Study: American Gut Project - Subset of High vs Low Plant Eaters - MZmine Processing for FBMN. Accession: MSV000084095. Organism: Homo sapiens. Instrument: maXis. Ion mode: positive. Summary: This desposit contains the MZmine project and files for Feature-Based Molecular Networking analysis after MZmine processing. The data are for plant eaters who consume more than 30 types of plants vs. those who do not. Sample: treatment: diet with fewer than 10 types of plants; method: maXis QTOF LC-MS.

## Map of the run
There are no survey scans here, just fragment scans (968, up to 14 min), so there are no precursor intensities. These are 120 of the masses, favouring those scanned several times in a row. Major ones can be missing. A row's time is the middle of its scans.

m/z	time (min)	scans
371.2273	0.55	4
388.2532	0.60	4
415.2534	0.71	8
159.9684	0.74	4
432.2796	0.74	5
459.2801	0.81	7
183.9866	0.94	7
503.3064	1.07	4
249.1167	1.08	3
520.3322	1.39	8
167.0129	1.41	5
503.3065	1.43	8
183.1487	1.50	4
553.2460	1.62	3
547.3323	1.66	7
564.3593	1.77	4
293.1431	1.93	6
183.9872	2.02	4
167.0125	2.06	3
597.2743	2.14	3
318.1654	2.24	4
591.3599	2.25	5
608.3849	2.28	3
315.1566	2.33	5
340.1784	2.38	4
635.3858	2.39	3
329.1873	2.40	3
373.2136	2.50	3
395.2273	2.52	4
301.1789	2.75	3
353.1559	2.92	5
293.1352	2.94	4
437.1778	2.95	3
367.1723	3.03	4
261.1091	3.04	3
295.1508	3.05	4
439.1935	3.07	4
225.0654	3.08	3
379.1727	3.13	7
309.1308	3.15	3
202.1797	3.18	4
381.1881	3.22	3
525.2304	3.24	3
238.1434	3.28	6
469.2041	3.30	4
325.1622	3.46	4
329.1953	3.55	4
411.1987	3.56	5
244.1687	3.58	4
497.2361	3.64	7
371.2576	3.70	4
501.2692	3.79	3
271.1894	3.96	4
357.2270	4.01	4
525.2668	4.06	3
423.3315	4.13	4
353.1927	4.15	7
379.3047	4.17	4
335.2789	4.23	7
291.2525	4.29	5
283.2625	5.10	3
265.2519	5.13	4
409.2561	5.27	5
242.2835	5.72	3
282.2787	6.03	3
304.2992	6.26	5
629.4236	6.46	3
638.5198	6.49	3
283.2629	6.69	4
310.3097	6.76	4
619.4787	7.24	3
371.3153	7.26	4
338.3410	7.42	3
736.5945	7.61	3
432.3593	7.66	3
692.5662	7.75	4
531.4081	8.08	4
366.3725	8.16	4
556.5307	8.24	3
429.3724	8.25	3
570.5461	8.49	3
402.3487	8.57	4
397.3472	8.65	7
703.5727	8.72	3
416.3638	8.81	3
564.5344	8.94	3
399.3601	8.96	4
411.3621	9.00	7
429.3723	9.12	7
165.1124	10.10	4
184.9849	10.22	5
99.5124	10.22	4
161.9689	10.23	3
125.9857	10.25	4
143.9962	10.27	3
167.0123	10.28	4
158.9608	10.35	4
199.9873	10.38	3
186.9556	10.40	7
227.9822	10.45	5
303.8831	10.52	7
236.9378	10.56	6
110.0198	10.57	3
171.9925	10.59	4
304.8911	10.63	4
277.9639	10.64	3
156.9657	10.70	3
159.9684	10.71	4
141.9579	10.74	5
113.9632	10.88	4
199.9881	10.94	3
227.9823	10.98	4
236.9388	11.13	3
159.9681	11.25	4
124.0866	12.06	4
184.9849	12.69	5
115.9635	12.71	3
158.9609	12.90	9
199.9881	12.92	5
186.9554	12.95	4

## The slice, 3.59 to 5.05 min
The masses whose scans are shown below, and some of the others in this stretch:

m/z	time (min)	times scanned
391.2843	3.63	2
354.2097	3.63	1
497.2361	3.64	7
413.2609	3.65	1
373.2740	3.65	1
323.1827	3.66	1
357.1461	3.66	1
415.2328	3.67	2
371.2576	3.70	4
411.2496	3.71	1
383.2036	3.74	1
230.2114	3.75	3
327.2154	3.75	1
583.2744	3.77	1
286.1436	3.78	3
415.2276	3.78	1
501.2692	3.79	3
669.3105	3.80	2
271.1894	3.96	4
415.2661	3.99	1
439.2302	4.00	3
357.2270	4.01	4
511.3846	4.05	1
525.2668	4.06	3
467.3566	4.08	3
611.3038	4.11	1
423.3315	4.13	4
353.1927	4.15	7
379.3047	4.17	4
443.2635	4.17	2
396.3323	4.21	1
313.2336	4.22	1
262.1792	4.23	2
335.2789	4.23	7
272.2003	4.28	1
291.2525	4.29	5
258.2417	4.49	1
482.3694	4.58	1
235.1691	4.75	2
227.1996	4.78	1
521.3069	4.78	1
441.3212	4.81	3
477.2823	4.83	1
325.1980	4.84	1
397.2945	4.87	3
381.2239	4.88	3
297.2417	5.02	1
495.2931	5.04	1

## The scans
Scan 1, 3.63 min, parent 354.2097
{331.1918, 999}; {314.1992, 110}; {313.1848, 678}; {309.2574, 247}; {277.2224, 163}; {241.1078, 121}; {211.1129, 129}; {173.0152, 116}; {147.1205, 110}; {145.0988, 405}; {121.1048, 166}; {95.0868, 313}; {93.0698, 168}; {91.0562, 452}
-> Low-mass fragments fit 93.0698 C7H9+.

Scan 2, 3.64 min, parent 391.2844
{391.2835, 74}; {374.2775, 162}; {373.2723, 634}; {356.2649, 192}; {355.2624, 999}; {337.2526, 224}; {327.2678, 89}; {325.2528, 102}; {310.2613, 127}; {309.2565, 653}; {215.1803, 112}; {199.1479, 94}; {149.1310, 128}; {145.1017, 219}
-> C24H38O4, [M+H]+: 12-Ketolithocholic acid or an isomer (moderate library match). CC(CCC(=O)O)C1CCC2C3CCC4CC(O)CCC4(C)C3CC(=O)C12C. Compound class: Lipids and lipid-like molecules / Steroids and steroid derivatives.
Fragment ions:
145.1017: C11H13+
199.1479: C15H19+
309.2565: C23H33+
327.2678: C23H35O+
337.2526: C24H33O+
355.2624: C24H35O2+
373.2723: C24H37O3+
391.2835: precursor

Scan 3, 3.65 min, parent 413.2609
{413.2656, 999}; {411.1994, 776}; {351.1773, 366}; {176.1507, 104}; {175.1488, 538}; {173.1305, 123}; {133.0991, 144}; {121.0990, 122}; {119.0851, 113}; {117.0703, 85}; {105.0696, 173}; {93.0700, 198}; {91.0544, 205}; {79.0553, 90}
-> Low-mass fragments fit 119.0851 C9H11+, 117.0703 C9H9+, 105.0696 C8H9+, 93.0700 C7H9+, 91.0544 C7H7+.

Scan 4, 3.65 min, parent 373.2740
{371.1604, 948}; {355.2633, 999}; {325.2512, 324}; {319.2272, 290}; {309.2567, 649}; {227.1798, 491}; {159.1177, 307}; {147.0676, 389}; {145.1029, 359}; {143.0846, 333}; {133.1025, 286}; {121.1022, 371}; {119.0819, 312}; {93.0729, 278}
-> Comes out with scan 2, and the two masses fit one molecule, C24H38O4, as [M+H]+ there and [M+H-H2O]+ here. From this scan alone: Losses from the precursor: H2O to 355.2633, CH2O2 + H2O to 309.2567. Low-mass fragments fit 143.0846 C11H11+.

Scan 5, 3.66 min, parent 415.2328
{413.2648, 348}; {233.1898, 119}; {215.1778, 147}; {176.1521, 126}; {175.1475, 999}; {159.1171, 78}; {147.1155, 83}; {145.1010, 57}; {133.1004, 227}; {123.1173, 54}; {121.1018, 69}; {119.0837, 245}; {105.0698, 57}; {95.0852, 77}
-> Tentative composition C21H35O8+. This scan alone may not settle the call. Confidence 0.76.
Fragment ions:
95.0852: C7H11+
105.0698: C8H9+
121.1018: C9H13+
123.1173: C9H15+
133.1004: C10H13+
145.1010: C11H13+
147.1155: C11H15+
159.1171: C12H15+
175.1475: C13H19+
215.1778: C16H23+
233.1898: C16H25O+

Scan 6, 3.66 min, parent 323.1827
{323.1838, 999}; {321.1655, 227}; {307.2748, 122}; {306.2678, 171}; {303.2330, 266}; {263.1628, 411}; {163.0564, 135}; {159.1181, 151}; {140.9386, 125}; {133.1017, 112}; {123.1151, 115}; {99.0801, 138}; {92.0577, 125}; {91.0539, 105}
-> Tentative composition C16H28NaO5+. This scan alone may not settle the call.

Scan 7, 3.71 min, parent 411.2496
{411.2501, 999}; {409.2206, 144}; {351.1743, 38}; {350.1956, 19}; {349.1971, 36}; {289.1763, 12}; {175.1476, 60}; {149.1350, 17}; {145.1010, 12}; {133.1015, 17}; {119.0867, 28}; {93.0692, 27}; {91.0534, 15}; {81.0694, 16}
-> Tentative composition C24H36NaO4+. This scan alone may not settle the call.

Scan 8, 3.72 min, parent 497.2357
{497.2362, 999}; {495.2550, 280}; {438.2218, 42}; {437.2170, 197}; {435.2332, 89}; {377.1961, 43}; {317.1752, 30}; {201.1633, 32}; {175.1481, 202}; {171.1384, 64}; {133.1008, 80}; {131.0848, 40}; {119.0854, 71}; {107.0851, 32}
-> Tentative composition C23H38NaO10+. Confidence 0.68.
Fragment ions:
107.0851: C8H11+
119.0854: C9H11+
131.0848: C10H11+
133.1008: C10H13+
171.1384: C10H19O2+
175.1481: C13H19+
201.1633: C15H21+
377.1961: C21H29O6+
435.2332: C22H36NaO7+
437.2170: C23H33O8+
497.2362: precursor

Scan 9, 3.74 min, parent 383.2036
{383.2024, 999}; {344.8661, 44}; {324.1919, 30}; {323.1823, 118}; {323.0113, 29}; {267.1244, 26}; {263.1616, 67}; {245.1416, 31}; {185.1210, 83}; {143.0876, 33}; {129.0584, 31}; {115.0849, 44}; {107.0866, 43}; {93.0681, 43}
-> Tentative composition C18H32NaO7+.

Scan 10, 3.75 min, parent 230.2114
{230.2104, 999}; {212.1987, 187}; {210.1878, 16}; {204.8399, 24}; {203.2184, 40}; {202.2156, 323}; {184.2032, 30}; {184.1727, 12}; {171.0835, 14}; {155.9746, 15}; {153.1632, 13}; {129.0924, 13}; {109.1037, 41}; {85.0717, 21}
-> Tentative composition C13H28NO2+. This scan alone may not settle the call. Confidence 0.90.
Fragment ions:
153.1632: C11H21+
202.2156: C12H28NO+
230.2104: precursor

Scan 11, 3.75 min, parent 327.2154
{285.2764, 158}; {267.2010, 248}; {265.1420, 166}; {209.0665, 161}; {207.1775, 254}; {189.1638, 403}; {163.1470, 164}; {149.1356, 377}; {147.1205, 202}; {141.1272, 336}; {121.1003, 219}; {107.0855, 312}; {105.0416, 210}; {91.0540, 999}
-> Tentative composition C18H31O5+. Confidence 0.61.
Fragment ions:
91.0540: C7H7+
107.0855: C8H11+
121.1003: C9H13+
141.1272: C9H17O+
163.1470: C12H19+
189.1638: C14H21+
265.1420: C15H21O4+
Ranked candidates for C18H30O5 [M+H]+:
CC(=O)OCC12C(CO)CCCC1C(C)(C)CCC2OC(C)=O: 8%
CCC(C=CC(=O)C(C)C(OC(C)=O)C(C)C)C(C)OC(C)=O: 4%
CC1C(CO)OC(OCC23CC4CC(CC(C4)C2)C3)C(O)C1O: 3%
none of these: 85%

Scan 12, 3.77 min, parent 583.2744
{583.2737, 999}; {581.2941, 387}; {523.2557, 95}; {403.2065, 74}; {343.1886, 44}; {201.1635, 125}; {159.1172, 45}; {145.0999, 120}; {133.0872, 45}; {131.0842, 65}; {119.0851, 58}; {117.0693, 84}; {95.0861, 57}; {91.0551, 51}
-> Tentative composition C27H44NaO12+. This scan alone may not settle the call. Confidence 0.74.
Fragment ions:
95.0861: C7H11+
117.0693: C9H9+
119.0851: C9H11+
131.0842: C10H11+
145.0999: C11H13+
159.1172: C12H15+
201.1635: C15H21+
343.1886: C19H28NaO4+
403.2065: C21H32NaO6+
583.2737: precursor

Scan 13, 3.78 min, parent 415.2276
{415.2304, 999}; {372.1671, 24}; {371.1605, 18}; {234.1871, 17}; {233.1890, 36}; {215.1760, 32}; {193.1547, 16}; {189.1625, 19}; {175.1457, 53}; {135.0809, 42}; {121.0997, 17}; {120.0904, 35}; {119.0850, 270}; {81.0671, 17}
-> Low-mass fragments fit 135.0809 C9H11O+, 119.0850 C9H11+.

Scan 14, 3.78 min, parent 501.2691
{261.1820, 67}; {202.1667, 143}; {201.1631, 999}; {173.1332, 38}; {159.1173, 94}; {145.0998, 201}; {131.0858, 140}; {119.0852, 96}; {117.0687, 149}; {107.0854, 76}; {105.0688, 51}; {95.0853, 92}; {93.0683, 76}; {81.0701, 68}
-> Ion C25H41O10+, likely [M+H]+ of C25H40O10; structure open. Confidence 0.80.
Fragment ions:
81.0701: C6H9+
95.0853: C7H11+
105.0688: C8H9+
107.0854: C8H11+
117.0687: C9H9+
119.0852: C9H11+
131.0858: C10H11+
145.0998: C11H13+
159.1173: C12H15+
201.1631: C15H21+

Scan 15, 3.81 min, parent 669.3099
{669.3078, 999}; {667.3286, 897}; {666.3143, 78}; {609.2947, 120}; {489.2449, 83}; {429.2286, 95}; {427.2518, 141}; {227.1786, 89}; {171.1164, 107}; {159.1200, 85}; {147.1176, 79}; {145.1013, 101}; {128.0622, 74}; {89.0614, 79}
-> Low-mass fragments fit 171.1164 C13H15+, 145.1013 C11H13+.

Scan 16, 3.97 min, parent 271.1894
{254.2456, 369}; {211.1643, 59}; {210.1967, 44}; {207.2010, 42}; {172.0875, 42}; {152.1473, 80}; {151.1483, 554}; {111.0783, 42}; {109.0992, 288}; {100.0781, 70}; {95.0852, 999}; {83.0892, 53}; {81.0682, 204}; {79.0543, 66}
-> The ion is C15H27O4+. This scan alone may not settle the call. Confidence 0.90.
Fragment ions:
79.0543: C6H7+
95.0852: C7H11+
151.1483: C11H19+

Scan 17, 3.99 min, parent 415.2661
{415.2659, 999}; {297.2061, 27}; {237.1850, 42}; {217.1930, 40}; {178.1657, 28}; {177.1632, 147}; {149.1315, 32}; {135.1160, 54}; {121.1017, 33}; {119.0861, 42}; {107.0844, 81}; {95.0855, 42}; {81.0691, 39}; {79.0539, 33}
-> Low-mass fragments fit 149.1315 C11H17+, 135.1160 C10H15+, 121.1017 C9H13+, 107.0844 C8H11+, 95.0855 C7H11+, 81.0691 C6H9+, 79.0539 C6H7+.

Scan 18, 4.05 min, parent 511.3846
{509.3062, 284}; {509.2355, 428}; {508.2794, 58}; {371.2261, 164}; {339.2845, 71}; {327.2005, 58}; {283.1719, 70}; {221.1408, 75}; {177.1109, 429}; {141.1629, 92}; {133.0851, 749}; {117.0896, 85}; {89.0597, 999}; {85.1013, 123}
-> Ion C26H55O9+, likely [M+H]+ of C26H54O9; structure open. Confidence 0.94. Likely class: Organooxygen compounds.
Fragment ions:
85.1013: C6H13+
89.0597: C4H9O2+
133.0851: C6H13O3+
141.1629: C10H21+
177.1109: C8H17O4+
327.2005: C14H31O8+
371.2261: C16H35O9+

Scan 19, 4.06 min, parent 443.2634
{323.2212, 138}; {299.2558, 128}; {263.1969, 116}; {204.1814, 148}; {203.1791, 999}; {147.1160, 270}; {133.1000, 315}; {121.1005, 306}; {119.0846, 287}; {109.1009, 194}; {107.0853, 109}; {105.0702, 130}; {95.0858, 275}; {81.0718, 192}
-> Tentative composition C23H39O8+. Confidence 0.56.
Fragment ions:
95.0858: C7H11+
105.0702: C8H9+
107.0853: C8H11+
109.1009: C8H13+
119.0846: C9H11+
121.1005: C9H13+
133.1000: C10H13+
147.1160: C11H15+
203.1791: C15H23+
299.2558: C18H35O3+
323.2212: C19H31O4+
Ranked candidates for C23H38O8 [M+H]+:
Cochliobolin E, CC(=O)OCC1C2C(COC3OC(CO)C(O)C(O)C3O)=C(C)C1(C)CCC2C(C)C: 11%
none of these: 89%

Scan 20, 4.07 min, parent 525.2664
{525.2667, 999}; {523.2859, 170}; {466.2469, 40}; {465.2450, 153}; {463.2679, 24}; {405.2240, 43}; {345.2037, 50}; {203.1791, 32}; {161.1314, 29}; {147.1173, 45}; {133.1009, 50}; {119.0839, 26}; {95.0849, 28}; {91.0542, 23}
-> Losses from the precursor: C2H4O2 to 465.2450, C6H12O6 to 345.2037. Low-mass fragments fit 161.1314 C12H17+, 147.1173 C11H15+, 133.1009 C10H13+, 95.0849 C7H11+, 91.0542 C7H7+.

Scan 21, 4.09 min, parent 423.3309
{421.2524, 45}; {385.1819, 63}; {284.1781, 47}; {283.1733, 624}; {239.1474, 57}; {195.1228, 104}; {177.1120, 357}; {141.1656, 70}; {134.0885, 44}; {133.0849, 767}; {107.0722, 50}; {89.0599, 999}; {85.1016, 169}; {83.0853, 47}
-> Tentatively CCCCCCCCCCOCCOCCOCCOCCOCCOCCO or a related isomer (C22H46O7, [M+H]+). Confidence 0.62. Likely class: Organooxygen compounds.
Fragment ions:
83.0853: C6H11+
85.1016: C6H13+
89.0599: C4H9O2+
133.0849: C6H13O3+
177.1120: C8H17O4+
195.1228: C8H19O5+
239.1474: C10H23O6+
283.1733: C12H27O7+

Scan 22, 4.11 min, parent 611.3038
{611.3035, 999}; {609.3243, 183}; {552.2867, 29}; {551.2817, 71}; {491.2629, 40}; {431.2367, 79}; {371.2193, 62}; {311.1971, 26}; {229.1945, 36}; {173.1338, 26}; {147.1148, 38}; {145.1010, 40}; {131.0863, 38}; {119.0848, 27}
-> Losses from the precursor: C2H4O2 to 551.2817. Low-mass fragments fit 145.1010 C11H13+, 119.0848 C9H11+.

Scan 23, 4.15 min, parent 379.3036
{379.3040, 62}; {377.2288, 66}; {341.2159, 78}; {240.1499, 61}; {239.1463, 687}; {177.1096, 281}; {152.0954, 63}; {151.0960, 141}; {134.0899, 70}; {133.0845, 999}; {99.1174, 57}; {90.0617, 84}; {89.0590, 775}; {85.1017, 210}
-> The ion is C20H43O6+. This scan alone may not settle the call.

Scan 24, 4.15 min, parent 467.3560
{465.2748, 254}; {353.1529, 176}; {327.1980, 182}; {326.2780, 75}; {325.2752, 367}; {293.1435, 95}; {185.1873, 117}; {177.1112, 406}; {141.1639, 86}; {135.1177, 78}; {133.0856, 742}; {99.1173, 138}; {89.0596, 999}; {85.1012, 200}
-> Ion C24H51O8+, likely [M+H]+ of C24H50O8; structure open. Confidence 0.83. Likely class: Organooxygen compounds. This scan alone may not settle the call.
Fragment ions:
85.1012: C6H13+
89.0596: C4H9O2+
99.1173: C7H15+
133.0856: C6H13O3+
141.1639: C10H21+
177.1112: C8H17O4+
Ranked candidates for C24H50O8 [M+H]+:
CCCCCCCCCCOCCOCCOCCOCCOCCOCCOCCO: 13%
none of these: 87%

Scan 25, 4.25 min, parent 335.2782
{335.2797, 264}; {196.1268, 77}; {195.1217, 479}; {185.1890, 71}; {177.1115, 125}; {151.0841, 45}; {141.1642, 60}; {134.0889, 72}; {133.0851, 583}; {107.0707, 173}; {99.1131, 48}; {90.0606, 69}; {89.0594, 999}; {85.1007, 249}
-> The ion is C18H39O5+. Confidence 1.00. Likely class: Organooxygen compounds.
Fragment ions:
85.1007: C6H13+
107.0707: C4H11O3+
141.1642: C10H21+
185.1890: C12H25O+
195.1217: C8H19O5+
335.2797: precursor

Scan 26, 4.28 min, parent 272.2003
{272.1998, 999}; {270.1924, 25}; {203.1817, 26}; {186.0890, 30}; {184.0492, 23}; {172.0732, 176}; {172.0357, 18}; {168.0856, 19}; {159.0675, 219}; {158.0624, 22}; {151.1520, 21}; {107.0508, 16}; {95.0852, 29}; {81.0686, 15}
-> Tentatively 2-Nonylquinolin-4(1h)-One, CCCCCCCCCc1cc(=O)c2ccccc2[nH]1 or a related isomer (C18H25NO, [M+H]+).

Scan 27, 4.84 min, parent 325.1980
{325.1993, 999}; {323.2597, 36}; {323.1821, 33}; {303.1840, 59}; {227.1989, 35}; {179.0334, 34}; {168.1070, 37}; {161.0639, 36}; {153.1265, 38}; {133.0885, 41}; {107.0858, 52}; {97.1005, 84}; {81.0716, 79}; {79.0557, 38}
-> The ion is C16H30NaO5+. Another ion of the same compound would help confirm this.

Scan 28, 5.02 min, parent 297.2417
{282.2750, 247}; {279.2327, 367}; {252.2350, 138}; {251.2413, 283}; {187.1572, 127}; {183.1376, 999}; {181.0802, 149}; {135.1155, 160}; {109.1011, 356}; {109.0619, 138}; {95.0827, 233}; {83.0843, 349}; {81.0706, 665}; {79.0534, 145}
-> The ion is C18H33O3+. Confidence 1.00.
Fragment ions:
79.0534: C6H7+
81.0706: C6H9+
83.0843: C6H11+
109.1011: C8H13+
183.1376: C11H19O2+

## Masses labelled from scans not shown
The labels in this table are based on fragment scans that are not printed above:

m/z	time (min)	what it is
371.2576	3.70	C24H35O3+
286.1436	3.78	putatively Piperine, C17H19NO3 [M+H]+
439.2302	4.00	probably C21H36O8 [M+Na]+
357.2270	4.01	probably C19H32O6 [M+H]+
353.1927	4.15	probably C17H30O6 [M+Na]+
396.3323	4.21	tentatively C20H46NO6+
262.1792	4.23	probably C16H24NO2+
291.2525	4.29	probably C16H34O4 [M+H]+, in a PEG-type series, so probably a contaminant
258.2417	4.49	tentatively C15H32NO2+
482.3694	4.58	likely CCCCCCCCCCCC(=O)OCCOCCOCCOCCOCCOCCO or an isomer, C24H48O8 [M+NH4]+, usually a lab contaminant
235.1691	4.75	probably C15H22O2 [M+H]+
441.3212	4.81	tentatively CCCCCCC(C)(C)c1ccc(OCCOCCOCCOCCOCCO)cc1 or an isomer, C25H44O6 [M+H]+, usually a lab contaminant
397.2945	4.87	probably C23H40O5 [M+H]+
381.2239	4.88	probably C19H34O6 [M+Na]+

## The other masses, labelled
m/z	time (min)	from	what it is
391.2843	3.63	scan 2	tentatively 12-Ketolithocholic acid or an isomer, C24H38O4 [M+H]+
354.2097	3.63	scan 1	no label
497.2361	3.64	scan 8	tentatively C23H38NaO10+
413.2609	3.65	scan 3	no label
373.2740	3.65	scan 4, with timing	probably [M+H-H2O]+ of the molecule that gives 391.2843 (tentatively 12-Ketolithocholic acid or an isomer)
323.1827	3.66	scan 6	tentatively C16H28NaO5+
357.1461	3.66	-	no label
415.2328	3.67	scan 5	tentatively C21H35O8+
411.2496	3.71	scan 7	tentatively C24H36NaO4+
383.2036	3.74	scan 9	tentatively C18H32NaO7+
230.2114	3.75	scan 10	tentatively C13H28NO2+
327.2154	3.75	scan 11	tentatively C18H31O5+
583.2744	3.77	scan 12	tentatively C27H44NaO12+
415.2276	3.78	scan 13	no label
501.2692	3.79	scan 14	probably C25H40O10 [M+H]+
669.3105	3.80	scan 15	no label
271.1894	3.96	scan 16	probably C15H27O4+
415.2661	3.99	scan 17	no label
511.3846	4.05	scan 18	probably C26H54O9 [M+H]+, in a PEG-type series, so probably a contaminant
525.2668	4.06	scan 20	no label
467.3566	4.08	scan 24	probably C24H50O8 [M+H]+, in a PEG-type series, so probably a contaminant
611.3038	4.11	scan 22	no label
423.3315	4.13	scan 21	tentatively CCCCCCCCCCOCCOCCOCCOCCOCCOCCO or an isomer, C22H46O7 [M+H]+, usually a lab contaminant
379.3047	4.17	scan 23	probably C20H43O6+, in a PEG-type series, so probably a contaminant
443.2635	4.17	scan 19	tentatively C23H39O8+
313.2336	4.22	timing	probably [M+Na]+ of the molecule that gives 291.2525 (C16H34O4), in a PEG-type series, so probably a contaminant
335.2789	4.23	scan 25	C18H39O5+, in a PEG-type series, so probably a contaminant
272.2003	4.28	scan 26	tentatively 2-Nonylquinolin-4(1h)-One or an isomer, C18H25NO [M+H]+
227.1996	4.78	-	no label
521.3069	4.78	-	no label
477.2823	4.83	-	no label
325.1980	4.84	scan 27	probably C16H30NaO5+
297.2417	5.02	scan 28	C18H33O3+
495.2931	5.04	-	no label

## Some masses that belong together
- At 3.63 min, 2 masses probably come from one molecule, tentatively 12-Ketolithocholic acid or an isomer (C24H38O4): 391.2843 [M+H]+ and 373.2740 [M+H-H2O]+.
- At 4.29 min, 2 masses probably come from one molecule, C16H34O4, in a PEG-type series, so probably a contaminant: 291.2525 [M+H]+ and 313.2336 [M+Na]+.